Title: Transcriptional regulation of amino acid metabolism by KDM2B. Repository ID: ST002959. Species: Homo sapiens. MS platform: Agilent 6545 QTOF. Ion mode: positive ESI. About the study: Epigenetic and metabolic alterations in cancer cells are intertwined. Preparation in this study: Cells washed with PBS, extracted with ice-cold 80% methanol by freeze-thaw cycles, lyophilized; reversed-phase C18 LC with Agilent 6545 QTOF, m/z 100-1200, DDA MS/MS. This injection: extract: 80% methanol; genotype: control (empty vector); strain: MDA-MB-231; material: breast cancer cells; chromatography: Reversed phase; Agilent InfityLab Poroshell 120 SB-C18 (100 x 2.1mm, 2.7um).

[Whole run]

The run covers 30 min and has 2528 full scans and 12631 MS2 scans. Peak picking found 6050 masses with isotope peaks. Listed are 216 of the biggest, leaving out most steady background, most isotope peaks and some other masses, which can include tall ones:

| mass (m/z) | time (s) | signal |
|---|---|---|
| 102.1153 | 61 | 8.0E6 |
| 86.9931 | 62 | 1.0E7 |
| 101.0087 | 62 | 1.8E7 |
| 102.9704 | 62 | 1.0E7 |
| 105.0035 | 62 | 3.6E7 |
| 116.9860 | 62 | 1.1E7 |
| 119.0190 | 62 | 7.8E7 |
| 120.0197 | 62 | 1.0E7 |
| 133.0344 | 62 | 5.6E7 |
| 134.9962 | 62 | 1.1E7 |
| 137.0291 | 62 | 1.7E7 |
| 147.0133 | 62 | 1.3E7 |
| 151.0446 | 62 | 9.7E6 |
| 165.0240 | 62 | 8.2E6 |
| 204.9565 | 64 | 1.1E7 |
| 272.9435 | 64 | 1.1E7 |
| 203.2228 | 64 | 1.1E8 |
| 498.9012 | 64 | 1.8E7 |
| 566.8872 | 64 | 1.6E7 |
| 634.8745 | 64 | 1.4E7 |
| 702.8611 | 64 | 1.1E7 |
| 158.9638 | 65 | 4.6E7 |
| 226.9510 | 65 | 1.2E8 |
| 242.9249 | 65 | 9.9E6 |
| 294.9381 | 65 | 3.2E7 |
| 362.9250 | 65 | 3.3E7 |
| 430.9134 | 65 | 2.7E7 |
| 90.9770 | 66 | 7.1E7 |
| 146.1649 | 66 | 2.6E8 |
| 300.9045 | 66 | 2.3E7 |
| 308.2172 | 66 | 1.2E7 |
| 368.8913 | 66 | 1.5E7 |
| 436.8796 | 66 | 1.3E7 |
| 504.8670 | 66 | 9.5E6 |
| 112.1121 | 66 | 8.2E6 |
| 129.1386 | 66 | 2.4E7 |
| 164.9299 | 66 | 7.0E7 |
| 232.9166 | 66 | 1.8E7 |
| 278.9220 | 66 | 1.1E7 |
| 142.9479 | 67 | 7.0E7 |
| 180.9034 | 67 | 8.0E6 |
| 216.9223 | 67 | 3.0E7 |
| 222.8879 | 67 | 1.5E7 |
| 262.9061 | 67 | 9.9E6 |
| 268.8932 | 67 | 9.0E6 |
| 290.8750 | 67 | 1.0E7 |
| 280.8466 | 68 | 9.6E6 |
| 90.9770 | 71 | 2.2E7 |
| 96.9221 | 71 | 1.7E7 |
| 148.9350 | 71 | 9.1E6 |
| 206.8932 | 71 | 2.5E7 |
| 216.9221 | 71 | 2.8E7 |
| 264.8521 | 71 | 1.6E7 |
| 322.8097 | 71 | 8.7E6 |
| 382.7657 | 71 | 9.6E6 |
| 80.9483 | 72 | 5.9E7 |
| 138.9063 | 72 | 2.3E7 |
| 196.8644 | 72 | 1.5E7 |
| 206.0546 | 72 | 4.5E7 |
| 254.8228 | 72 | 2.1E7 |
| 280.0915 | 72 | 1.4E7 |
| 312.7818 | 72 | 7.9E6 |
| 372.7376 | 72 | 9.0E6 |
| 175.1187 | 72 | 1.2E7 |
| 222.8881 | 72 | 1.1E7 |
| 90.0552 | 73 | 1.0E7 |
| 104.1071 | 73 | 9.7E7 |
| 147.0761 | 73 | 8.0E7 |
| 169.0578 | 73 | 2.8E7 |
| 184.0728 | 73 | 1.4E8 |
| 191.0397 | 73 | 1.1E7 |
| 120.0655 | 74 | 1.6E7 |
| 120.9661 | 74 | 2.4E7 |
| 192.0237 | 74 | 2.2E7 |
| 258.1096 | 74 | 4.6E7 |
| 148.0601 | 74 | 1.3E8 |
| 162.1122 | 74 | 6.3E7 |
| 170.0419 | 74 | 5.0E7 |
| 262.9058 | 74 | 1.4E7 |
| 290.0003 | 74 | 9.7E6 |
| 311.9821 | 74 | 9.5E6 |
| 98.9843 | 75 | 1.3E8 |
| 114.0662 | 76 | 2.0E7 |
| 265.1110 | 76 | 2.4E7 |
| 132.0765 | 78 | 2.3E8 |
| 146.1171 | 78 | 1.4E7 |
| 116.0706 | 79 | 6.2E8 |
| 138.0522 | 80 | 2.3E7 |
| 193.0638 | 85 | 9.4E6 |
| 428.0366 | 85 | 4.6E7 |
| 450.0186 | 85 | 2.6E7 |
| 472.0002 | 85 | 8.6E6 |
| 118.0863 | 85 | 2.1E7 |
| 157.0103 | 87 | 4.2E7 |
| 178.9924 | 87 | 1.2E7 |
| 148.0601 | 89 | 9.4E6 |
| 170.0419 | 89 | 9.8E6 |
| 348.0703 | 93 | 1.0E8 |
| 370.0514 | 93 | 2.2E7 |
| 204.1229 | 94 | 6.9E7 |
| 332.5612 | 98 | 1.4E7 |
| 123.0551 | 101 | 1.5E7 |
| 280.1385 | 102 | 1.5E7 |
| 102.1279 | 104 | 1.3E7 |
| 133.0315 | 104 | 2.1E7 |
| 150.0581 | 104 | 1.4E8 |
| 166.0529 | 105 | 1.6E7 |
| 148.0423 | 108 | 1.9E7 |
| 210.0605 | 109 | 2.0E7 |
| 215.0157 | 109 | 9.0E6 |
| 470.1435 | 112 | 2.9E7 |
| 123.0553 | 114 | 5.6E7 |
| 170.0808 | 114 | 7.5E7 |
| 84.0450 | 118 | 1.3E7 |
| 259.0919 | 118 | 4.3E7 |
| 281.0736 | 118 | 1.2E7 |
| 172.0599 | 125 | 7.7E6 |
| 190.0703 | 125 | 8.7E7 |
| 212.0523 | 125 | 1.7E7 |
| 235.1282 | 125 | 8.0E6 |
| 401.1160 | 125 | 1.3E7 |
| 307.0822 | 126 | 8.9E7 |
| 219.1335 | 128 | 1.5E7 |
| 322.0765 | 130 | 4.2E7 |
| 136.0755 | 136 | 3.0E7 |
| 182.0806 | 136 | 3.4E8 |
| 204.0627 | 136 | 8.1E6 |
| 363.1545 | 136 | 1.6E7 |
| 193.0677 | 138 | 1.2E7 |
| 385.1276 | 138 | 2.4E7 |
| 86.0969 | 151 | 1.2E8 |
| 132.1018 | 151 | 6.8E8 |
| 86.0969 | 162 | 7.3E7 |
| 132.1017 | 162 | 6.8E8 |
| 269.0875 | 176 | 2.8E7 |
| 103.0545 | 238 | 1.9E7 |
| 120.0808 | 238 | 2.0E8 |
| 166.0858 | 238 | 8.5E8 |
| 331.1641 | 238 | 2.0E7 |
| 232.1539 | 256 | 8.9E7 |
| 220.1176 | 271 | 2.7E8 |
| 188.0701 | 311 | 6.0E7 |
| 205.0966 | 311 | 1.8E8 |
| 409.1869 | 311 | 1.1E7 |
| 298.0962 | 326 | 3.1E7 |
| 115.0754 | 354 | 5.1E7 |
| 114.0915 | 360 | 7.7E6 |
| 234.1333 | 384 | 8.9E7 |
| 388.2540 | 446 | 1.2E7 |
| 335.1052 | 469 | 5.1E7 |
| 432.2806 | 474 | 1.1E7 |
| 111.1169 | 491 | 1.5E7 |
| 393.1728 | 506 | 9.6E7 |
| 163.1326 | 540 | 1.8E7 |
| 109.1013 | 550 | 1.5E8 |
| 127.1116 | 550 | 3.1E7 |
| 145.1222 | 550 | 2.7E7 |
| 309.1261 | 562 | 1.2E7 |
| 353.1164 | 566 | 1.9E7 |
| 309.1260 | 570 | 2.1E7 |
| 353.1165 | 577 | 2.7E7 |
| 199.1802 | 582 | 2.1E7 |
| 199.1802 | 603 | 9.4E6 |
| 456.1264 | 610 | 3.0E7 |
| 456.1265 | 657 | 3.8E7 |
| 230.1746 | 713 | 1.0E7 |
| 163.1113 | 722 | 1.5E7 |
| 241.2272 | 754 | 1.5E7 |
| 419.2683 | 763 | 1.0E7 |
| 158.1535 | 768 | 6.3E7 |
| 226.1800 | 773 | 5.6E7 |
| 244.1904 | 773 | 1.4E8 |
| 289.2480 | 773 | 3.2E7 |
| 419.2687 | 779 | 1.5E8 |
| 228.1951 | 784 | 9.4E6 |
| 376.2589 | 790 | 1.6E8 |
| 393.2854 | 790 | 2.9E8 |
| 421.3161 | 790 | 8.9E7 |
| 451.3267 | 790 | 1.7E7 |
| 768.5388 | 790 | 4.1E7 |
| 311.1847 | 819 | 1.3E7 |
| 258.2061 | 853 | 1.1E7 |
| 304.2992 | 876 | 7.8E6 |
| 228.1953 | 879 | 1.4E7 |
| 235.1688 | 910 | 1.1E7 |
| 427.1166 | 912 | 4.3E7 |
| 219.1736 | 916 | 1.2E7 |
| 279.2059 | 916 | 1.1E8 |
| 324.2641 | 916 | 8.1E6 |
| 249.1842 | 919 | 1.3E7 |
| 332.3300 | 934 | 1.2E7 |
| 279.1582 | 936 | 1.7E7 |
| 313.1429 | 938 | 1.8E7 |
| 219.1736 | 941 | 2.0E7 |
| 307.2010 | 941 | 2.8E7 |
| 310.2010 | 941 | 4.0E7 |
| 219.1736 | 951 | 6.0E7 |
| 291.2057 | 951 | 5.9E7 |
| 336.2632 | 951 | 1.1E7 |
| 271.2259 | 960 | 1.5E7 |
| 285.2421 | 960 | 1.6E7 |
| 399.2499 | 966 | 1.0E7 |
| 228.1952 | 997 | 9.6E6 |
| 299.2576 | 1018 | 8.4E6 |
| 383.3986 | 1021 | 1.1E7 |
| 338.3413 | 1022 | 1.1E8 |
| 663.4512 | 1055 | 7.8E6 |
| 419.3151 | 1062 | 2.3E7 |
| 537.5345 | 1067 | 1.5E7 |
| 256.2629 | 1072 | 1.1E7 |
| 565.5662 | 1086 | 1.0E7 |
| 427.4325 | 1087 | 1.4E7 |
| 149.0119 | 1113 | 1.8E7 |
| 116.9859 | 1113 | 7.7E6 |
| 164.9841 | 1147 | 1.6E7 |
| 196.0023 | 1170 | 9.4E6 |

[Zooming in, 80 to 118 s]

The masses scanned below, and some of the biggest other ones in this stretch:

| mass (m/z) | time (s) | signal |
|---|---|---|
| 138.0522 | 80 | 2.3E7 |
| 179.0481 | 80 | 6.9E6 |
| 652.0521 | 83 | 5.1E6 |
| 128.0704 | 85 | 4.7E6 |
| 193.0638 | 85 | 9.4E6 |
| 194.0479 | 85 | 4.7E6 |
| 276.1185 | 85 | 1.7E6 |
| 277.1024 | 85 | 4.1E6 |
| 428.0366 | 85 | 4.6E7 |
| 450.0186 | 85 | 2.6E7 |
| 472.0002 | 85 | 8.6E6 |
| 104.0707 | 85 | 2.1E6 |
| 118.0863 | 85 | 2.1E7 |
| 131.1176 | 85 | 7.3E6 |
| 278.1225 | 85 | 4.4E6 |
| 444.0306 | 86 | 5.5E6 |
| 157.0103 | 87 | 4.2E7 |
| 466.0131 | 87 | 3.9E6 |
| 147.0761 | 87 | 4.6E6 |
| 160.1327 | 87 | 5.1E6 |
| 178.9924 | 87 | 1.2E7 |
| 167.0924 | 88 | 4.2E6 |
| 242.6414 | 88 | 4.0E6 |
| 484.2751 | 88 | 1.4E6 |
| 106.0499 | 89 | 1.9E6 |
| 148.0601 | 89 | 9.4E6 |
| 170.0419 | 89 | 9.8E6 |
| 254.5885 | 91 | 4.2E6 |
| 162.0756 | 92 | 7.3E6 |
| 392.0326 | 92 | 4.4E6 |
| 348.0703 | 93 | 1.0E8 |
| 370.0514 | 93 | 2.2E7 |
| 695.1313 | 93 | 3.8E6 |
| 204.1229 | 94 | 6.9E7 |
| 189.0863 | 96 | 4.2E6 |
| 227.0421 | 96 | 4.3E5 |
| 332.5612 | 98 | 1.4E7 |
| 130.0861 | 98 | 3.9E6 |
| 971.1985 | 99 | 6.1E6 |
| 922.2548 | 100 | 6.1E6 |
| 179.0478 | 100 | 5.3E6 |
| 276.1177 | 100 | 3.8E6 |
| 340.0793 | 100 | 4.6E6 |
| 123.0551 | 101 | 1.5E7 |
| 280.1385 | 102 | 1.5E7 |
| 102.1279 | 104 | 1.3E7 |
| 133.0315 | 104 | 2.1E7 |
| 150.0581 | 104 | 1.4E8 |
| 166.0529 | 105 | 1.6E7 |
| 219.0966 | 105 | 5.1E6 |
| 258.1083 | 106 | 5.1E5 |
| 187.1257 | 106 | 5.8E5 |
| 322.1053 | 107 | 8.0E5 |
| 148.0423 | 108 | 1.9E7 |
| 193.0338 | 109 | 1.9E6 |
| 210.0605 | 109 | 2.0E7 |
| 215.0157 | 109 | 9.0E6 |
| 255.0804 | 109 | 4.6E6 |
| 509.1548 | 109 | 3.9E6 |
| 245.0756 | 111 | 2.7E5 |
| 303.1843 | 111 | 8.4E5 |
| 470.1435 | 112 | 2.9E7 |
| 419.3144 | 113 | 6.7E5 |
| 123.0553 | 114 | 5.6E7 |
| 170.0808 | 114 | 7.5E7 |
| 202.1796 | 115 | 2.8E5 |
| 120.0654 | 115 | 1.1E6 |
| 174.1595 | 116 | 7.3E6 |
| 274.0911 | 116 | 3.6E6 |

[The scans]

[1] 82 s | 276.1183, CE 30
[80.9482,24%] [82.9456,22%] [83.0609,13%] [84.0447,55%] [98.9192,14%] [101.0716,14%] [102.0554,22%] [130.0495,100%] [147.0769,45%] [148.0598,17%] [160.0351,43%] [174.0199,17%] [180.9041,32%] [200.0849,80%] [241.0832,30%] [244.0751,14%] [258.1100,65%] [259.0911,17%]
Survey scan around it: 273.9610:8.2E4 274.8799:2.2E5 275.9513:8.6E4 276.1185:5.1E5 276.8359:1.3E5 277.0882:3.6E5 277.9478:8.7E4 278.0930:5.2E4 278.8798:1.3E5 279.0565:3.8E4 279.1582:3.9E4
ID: Peaks explained: 258.1100 C10H16N3O5+, 130.0495 C5H8NO3+. The ion is C10H18N3O6+. Class: Carboxylic acids and derivatives.

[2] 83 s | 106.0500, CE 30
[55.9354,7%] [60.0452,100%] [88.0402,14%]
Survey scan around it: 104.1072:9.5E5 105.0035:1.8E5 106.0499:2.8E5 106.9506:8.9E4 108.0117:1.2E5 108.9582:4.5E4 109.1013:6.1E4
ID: Precursor loses H2O to 88.0402, CH2O2 to 60.0452. Peaks explained: 88.0402 C3H6NO2+, 60.0452 C2H6NO+. Tentative composition C3H8NO3+.
Possible structures for C3H7NO3 [M+H]+ (probability):
- SERINE, NC(CO)C(=O)O: 0.16
- 1-amino-1,3-dihydroxypropan-2-one, NC(O)C(=O)CO: 0.07
- 2,2-dihydroxypropanamide, CC(O)(O)C(N)=O: 0.06
- 2-amino-2-hydroxypropanoic acid, CC(N)(O)C(=O)O: 0.03
- none of these: 0.68

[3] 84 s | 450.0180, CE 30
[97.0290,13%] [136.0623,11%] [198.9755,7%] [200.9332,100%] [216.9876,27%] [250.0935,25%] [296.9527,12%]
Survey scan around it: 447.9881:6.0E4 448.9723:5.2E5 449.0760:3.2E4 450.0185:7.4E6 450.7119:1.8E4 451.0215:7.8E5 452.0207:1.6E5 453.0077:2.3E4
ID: Level 2: Adenosine 5'-diphosphate | C10H15N5O10P2 | [M+Na]+ | C1(O)C(COP(=O)(O)OP(=O)(O)O)OC(n2cnc3c(N)ncnc32)C1O

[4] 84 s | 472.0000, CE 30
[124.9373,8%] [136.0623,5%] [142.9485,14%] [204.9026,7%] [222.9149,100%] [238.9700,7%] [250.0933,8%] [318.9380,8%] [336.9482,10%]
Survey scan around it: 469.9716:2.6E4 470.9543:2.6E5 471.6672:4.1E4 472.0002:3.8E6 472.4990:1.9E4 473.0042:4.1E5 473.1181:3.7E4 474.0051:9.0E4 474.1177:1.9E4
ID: Elutes with scan 3, and the two masses fit one molecule, C10H15N5O10P2, as [M+Na]+ there and [M+2Na-H]+ here. Without that clue: Likely inorganic or metal-containing ion.

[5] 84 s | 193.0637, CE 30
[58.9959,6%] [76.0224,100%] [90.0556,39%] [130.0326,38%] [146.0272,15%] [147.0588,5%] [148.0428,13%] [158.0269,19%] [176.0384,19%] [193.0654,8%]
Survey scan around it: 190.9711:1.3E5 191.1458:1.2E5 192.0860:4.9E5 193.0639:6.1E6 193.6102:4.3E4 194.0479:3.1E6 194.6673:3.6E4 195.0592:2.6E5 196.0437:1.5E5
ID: Precursor loses NH3 to 176.0384, H2O + NH3 to 158.0269, CH3NO to 148.0428. Fragment formulas: 130.0326 C5H8NOS+, 90.0556 C3H8NO2+, 76.0224 C2H6NS+. [M+H]+ of C6H12N2O3S; a weak lead is Cysteinyl-Alanine, CC(NC(=O)C(N)CS)C(=O)O or something close to it. Class: Carboxylic acids and derivatives.

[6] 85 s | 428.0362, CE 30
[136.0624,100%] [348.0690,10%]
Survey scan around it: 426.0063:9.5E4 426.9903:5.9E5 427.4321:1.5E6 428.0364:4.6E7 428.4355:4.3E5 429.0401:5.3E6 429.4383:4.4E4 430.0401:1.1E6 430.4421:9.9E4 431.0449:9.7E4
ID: Elutes with scan 3, and the two masses fit one molecule, C10H15N5O10P2, as [M+Na]+ there and [M+H]+ here. Tentatively Adenosine 5'-diphosphate, Nc1ncnc2c1ncn2C1OC(COP(=O)(O)OP(=O)(O)O)C(O)C1O (C10H15N5O10P2, [M+H]+).
Possible structures for C10H15N5O10P2 [M+H]+ (probability):
- Adenosine 5'-diphosphate, Nc1ncnc2c1ncn2C1OC(COP(=O)(O)OP(=O)(O)O)C(O)C1O: 0.69
- Adenosine 3',5'-diphosphate, Nc1ncnc2c1ncn2C1OC(COP(=O)(O)O)C(OP(=O)(O)O)C1O: 0.05
- none of these: 0.26

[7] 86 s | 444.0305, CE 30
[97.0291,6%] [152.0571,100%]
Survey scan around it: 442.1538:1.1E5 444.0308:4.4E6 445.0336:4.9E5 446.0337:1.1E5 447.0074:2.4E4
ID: [M+H]+ of C10H15N5O11P2; a weak lead is Guanosine diphosphate, Nc1nc(=O)c2ncn(C3OC(COP(=O)(O)OP(=O)(O)O)C(O)C3O)c2[nH]1 or something close to it. Class: Purine nucleotides.
Possible structures for C10H15N5O11P2 [M+H]+ (probability):
- Guanosine diphosphate, Nc1nc(=O)c2ncn(C3OC(COP(=O)(O)OP(=O)(O)O)C(O)C3O)c2[nH]1: 0.40
- N=C1c2ncn(C3OC(COP(=O)(O)OP(=O)(O)O)C(O)C3O)c2NC2ON12: 0.04
- none of these: 0.56

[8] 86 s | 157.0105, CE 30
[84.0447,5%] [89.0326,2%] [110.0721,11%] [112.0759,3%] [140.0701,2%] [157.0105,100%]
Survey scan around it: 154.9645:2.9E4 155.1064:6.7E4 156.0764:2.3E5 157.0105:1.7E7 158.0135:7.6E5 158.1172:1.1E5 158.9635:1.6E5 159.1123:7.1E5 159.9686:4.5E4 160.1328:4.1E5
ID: No confident match or formula.

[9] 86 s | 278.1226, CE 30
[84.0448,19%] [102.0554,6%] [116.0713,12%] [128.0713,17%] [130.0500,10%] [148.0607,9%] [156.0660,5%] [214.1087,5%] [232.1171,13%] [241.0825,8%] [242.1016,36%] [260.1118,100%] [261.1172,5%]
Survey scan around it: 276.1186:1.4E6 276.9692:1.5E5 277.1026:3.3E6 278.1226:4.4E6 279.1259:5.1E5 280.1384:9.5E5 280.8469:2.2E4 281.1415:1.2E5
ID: Precursor loses C6H10O5 to 116.0713. Tentative composition C11H20NO7+. This spectrum alone may not be enough to confirm it.

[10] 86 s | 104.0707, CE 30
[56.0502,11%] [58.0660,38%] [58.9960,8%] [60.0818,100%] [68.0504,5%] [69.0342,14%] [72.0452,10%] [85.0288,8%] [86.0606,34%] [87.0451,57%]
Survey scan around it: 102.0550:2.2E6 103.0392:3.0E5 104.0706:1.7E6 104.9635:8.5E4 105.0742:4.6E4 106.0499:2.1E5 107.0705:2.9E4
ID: Precursor loses NH3 to 87.0451, H2O to 86.0606, CO2 to 60.0818, CH2O2 to 58.0660. C4H10NO2+; most likely C4H9NO2 as [M+H]+. No structure assigned.

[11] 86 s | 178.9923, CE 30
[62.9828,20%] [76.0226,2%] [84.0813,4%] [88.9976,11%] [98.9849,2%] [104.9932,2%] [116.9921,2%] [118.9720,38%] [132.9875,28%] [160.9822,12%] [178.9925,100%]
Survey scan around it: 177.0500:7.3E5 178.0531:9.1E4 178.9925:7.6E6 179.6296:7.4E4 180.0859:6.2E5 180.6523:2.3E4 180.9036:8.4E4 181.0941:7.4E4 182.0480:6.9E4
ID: Precursor loses H2O to 160.9822, CH2O2 to 132.9875, C2H4O2 to 118.9720.

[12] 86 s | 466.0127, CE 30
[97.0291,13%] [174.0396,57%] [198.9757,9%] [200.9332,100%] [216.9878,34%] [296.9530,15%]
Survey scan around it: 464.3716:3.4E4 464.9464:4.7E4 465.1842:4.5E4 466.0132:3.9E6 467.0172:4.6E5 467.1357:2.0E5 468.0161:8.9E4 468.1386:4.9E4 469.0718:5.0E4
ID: Comes out with scan 7, and together they fit one molecule, C10H15N5O11P2, as [M+H]+ there and [M+Na]+ here. That would make the ion C10H15N5NaO11P2+.

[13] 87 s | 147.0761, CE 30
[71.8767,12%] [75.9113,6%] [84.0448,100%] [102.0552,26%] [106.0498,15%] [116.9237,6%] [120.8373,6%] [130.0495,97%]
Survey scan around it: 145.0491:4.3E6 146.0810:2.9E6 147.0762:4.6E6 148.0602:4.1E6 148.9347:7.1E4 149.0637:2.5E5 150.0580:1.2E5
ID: Precursor loses NH3 to 130.0495, CH3NO to 102.0552. Assigned ions: 130.0495 C5H8NO3+, 84.0448 C4H6NO+. Likely Glutamine, NC(=O)CCC(N)C(=O)O (C5H10N2O3, [M+H]+). Class: Carboxylic acids and derivatives.
Possible structures for C5H10N2O3 [M+H]+ (probability):
- Glutamine, NC(=O)CCC(N)C(=O)O: 0.90
- none of these: 0.10

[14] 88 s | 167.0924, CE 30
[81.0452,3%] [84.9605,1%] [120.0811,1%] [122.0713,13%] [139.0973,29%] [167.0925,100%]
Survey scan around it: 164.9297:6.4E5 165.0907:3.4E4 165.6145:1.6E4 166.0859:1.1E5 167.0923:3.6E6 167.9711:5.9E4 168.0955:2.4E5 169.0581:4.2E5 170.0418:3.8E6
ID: Precursor loses CO to 139.0973, CH3NO to 122.0713. Tentative composition C7H11N4O+. This spectrum alone may not be enough to confirm it.

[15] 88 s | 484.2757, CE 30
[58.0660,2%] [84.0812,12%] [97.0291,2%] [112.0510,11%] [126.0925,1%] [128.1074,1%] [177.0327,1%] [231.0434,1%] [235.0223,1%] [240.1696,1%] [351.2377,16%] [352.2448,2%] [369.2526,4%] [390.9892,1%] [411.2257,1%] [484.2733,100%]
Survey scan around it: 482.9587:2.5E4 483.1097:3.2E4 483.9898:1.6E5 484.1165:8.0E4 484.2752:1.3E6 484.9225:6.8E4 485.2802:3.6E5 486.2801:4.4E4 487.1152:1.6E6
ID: Low-mass fragments fit 128.1074 C7H14NO+, 112.0510 C4H6N3O+, 97.0291 C5H5O2+, 84.0812 C5H10N+. Possible markers: 84.0812 (lysine or pipecolate immonium). Formula candidates: C22H38N5O7+, score 0.21.

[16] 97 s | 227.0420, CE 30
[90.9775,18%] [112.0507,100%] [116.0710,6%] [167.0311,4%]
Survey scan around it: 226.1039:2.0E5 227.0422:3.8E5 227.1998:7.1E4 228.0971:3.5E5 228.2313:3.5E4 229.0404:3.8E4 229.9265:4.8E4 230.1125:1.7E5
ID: Tentative composition C7H12KN2O4+. This ion alone may not settle the call.

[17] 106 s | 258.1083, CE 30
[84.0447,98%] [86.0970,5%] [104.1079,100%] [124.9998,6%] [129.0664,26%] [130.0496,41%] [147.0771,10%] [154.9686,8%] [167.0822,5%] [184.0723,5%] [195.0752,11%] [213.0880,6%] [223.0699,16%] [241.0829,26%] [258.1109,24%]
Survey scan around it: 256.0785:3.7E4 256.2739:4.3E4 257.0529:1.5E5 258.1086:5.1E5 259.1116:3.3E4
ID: Precursor loses NH3 to 241.0829, C5H7NO3 to 129.0664. Fragment formulas: 130.0496 C5H8NO3+, 104.1079 C5H14NO+, 84.0447 C4H6NO+. Tentative composition C8H21NO6P+.

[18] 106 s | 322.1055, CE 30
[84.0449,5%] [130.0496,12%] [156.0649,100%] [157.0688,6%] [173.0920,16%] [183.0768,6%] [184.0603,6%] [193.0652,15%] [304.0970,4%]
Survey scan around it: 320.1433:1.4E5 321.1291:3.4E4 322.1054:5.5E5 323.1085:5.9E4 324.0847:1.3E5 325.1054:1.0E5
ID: Precursor loses C5H7NO3 to 193.0652. Fragment formulas: 193.0652 C6H13N2O3S+, 173.0920 C7H13N2O3+, 130.0496 C5H8NO3+. C11H20N3O6S+; most likely C11H19N3O6S as [M+H]+. No structure assigned.

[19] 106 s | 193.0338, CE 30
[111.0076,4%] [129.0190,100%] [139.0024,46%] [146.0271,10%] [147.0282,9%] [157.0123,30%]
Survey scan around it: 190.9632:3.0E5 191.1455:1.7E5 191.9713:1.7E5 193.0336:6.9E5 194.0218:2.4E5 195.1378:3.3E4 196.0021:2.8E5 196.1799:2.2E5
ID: Peaks explained: 129.0190 C5H5O4+, 111.0076 C5H3O3+. Neutral formula C6H8O7 ([M+H]+); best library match Citric acid, SMILES O=C(O)CC(O)(CC(=O)O)C(=O)O.

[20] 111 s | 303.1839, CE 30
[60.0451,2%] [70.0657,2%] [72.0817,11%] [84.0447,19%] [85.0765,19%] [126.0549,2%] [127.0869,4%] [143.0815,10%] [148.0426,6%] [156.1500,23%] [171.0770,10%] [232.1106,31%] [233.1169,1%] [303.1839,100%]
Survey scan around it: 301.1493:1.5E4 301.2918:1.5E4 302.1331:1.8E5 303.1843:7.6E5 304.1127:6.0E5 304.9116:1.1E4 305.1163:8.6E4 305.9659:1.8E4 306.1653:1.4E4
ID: Low-mass fragments fit 156.1500 C8H18N3+, 143.0815 C6H11N2O2+, 127.0869 C6H11N2O+, 85.0765 C4H9N2+, 84.0447 C4H6NO+. Possible markers: 84.0447 (glutamate or glutamine fragment).

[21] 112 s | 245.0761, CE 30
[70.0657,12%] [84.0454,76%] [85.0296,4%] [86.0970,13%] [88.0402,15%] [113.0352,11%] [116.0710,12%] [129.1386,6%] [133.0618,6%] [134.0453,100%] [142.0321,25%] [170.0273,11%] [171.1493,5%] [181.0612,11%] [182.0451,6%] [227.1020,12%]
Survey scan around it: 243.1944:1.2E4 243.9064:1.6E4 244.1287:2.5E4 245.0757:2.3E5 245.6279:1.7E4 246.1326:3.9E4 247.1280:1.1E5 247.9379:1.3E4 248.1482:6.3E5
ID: Precursor loses CH2O2 + H2O to 181.0612, C5H8O4 to 113.0352. [M+H]+ of C9H12N2O6; a weak lead is PyroGlu-Asp, O=C(O)CC(NC(=O)C1CCC(=O)N1)C(=O)O or something close to it.
Possible structures for C9H12N2O6 [M+H]+ (probability):
- PyroGlu-Asp, O=C(O)CC(NC(=O)C1CCC(=O)N1)C(=O)O: 0.41
- none of these: 0.59

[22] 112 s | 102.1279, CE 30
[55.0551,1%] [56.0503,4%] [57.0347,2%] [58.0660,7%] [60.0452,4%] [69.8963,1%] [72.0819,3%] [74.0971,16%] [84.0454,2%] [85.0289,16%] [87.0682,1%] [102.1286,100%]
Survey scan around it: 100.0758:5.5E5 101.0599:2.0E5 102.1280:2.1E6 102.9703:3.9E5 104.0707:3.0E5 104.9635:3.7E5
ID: Precursor loses C2H4 to 74.0971. Fragments: 74.0971 C4H12N+, 72.0819 C4H10N+, 58.0660 C3H8N+. C6H16N+; most likely C6H15N as [M+H]+. No structure assigned.

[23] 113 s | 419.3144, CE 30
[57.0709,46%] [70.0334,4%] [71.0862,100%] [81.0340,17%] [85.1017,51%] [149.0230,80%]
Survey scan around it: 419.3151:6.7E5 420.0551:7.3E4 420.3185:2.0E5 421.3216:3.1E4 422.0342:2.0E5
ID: C26H43O4+; most likely C26H42O4 as [M+H]+. No structure assigned. This spectrum alone may not be enough to confirm it.

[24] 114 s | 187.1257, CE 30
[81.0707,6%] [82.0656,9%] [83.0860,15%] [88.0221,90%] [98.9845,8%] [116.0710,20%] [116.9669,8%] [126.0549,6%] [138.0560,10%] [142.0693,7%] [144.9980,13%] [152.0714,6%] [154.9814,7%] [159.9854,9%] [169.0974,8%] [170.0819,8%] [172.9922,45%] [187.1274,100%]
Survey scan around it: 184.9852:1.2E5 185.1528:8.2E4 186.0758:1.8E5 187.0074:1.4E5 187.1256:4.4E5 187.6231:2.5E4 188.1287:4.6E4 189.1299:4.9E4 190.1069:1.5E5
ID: Fragment formulas: 88.0221 C3H6NS+, 83.0860 C6H11+. Tentative composition C9H19N2S+.
Possible structures for C9H18N2S [M+H]+ (probability):
- 3-cyclohexyl-1,1-dimethylthiourea, CN(C)C(=S)NC1CCCCC1: 0.35
- none of these: 0.65

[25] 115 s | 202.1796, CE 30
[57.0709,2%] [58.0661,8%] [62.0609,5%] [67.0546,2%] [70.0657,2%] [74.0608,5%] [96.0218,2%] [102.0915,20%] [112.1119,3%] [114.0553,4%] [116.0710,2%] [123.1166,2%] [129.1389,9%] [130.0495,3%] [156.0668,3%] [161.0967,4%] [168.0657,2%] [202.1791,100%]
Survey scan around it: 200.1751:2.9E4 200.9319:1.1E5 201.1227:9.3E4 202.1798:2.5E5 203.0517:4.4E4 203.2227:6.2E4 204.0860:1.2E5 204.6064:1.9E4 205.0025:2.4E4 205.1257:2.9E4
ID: Low-mass fragments fit 129.1389 C7H17N2+, 112.1119 C7H14N+, 102.0915 C5H12NO+, 74.0608 C3H8NO+, 70.0657 C4H8N+.

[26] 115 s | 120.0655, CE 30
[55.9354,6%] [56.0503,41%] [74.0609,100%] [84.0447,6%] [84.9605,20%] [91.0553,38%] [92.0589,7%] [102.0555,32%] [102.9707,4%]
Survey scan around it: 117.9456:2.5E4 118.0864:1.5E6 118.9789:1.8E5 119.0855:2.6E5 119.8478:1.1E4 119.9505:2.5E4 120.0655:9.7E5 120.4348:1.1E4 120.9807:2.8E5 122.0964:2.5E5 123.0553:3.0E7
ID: Precursor loses H2O to 102.0555, CH2O2 to 74.0609, CH2O2 + H2O to 56.0503. Likely threonine, CC(O)C(N)C(=O)O (C4H9NO3, [M+H]+).
Possible structures for C4H9NO3 [M+H]+ (probability):
- threonine, CC(O)C(N)C(=O)O: 0.79
- Homoserine, NC(CCO)C(=O)O: 0.04
- none of these: 0.17

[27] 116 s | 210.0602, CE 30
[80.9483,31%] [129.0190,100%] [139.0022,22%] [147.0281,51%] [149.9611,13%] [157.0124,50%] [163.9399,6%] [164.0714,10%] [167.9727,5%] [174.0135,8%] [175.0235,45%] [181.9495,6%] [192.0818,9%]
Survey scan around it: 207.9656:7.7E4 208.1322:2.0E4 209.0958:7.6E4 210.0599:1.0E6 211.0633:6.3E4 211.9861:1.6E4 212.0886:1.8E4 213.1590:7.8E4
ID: Appears at about the same time as scan 19, and together they fit one molecule, C6H8O7, as [M+H]+ there and [M+NH4]+ here. Precursor loses H2O + NH3 to 175.0235. Tentatively Citric acid, O=C(O)CC(O)(CC(=O)O)C(=O)O (C6H8O7, [M+NH4]+). A better scan would help confirm this.
Possible structures for C6H8O7 [M+NH4]+ (probability):
- Citric acid, O=C(O)CC(O)(CC(=O)O)C(=O)O: 0.60
- 2-(dioxiran-3-ylmethyl)-2-hydroxybutanedioic acid, O=C(O)CC(O)(CC1OO1)C(=O)O: 0.07
- 1-hydroxypropane-1,1,3-tricarboxylic acid, O=C(O)CCC(O)(C(=O)O)C(=O)O: 0.04
- 2-[(3R)-3,5,5-trihydroxy-2-oxooxolan-3-yl]acetic acid, O=C(O)CC1(O)CC(O)(O)OC1=O: 0.03
- none of these: 0.26

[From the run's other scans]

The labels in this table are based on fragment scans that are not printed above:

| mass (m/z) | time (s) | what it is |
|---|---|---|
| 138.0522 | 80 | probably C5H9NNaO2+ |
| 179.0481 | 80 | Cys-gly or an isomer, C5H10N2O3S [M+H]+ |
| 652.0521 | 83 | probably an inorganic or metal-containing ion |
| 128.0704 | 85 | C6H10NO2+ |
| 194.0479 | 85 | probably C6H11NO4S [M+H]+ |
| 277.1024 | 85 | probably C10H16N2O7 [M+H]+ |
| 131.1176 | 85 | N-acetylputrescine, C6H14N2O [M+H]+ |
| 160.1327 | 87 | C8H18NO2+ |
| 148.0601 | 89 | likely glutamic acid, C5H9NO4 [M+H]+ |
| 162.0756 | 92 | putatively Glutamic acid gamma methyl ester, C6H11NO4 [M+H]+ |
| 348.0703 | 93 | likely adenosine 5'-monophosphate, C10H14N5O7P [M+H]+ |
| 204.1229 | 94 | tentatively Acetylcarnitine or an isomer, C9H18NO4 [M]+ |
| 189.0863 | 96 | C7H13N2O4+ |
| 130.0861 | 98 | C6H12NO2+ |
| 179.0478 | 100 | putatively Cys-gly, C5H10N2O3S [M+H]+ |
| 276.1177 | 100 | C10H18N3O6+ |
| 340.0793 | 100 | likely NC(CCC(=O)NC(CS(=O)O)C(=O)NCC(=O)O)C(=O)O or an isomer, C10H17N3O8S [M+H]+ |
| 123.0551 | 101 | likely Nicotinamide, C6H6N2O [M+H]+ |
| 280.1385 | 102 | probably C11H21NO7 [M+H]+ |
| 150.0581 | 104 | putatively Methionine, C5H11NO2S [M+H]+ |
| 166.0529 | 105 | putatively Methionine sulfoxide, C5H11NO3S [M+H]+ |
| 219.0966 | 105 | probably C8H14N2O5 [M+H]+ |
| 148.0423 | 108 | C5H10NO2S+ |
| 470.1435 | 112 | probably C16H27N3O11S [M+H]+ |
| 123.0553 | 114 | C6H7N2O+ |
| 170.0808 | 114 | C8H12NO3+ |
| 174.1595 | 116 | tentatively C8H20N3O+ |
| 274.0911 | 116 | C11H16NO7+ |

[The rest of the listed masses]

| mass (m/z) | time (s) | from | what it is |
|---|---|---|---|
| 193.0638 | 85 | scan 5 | tentatively Cysteinyl-Alanine or an isomer, C6H12N2O3S [M+H]+ |
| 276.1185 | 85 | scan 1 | C10H18N3O6+ |
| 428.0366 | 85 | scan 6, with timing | probably [M+H]+ of the molecule that gives 450.0186 (putatively Adenosine 5'-diphosphate) |
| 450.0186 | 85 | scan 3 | putatively Adenosine 5'-diphosphate, C10H15N5O10P2 [M+Na]+ |
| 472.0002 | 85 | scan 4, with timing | probably [M+2Na-H]+ of the molecule that gives 450.0186 (putatively Adenosine 5'-diphosphate) |
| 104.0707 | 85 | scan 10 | probably C4H9NO2 [M+H]+ |
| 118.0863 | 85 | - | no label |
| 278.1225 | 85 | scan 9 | tentatively C11H20NO7+ |
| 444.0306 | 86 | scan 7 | tentatively Guanosine diphosphate or an isomer, C10H15N5O11P2 [M+H]+ |
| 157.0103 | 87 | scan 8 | no label |
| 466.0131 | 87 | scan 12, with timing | probably [M+Na]+ of the molecule that gives 444.0306 (tentatively Guanosine diphosphate or an isomer) |
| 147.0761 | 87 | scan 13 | likely Glutamine, C5H10N2O3 [M+H]+ |
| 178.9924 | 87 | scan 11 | no label |
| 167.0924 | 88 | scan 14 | tentatively C7H11N4O+ |
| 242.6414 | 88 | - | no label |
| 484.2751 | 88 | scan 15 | no label |
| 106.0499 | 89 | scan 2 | tentatively C3H8NO3+ |
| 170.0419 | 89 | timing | probably [M+Na]+ of the molecule that gives 148.0601 (likely glutamic acid) |
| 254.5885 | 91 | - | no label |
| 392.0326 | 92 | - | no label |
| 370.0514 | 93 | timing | probably [M+Na]+ of the molecule that gives 348.0703 (likely adenosine 5'-monophosphate) |
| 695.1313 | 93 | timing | probably [2M+H]+ of the molecule that gives 348.0703 (likely adenosine 5'-monophosphate) |
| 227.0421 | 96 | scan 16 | tentatively C7H12KN2O4+ |
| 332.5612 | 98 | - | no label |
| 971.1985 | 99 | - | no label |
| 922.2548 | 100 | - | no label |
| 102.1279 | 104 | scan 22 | probably C6H15N [M+H]+ |
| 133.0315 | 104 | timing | probably [M+H-NH3]+ of the molecule that gives 150.0581 (putatively Methionine) |
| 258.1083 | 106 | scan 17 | tentatively C8H21NO6P+ |
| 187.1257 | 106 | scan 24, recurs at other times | tentatively C9H19N2S+ (perhaps background, or a peak's tail) |
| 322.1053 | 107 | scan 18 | probably C11H19N3O6S [M+H]+ |
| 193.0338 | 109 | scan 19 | putatively Citric acid, C6H8O7 [M+H]+ |
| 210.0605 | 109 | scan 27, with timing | probably [M+NH4]+ of the molecule that gives 193.0338 (putatively Citric acid) |
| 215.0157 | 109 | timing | probably [M+Na]+ of the molecule that gives 193.0338 (putatively Citric acid) |
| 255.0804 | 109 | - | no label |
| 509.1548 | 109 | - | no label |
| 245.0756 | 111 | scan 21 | tentatively PyroGlu-Asp or an isomer, C9H12N2O6 [M+H]+ |
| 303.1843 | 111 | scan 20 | no label |
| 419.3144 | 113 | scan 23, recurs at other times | probably C26H42O4 [M+H]+ (perhaps background, or a peak's tail) |
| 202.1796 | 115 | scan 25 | no label |
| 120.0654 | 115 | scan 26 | likely threonine, C4H9NO3 [M+H]+ |

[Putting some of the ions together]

- At 85 s, 3 masses probably come from one molecule, putatively Adenosine 5'-diphosphate (C10H15N5O10P2): 450.0186 [M+Na]+, 428.0366 [M+H]+ and 472.0002 [M+2Na-H]+.
- At 86 s, 2 masses probably come from one molecule, tentatively Guanosine diphosphate or an isomer (C10H15N5O11P2): 444.0306 [M+H]+ and 466.0131 [M+Na]+.
- At 89 s, 2 masses probably come from one molecule, likely glutamic acid (C5H9NO4): 148.0601 [M+H]+ and 170.0419 [M+Na]+.
- At 93 s, 3 masses probably come from one molecule, likely adenosine 5'-monophosphate (C10H14N5O7P): 348.0703 [M+H]+, 370.0514 [M+Na]+ and 695.1313 [2M+H]+.
- At 104 s, 2 masses probably come from one molecule, putatively Methionine (C5H11NO2S): 150.0581 [M+H]+ and 133.0315 [M+H-NH3]+.
- At 109 s, 3 masses probably come from one molecule, putatively Citric acid (C6H8O7): 193.0338 [M+H]+, 215.0157 [M+Na]+ and 210.0605 [M+NH4]+.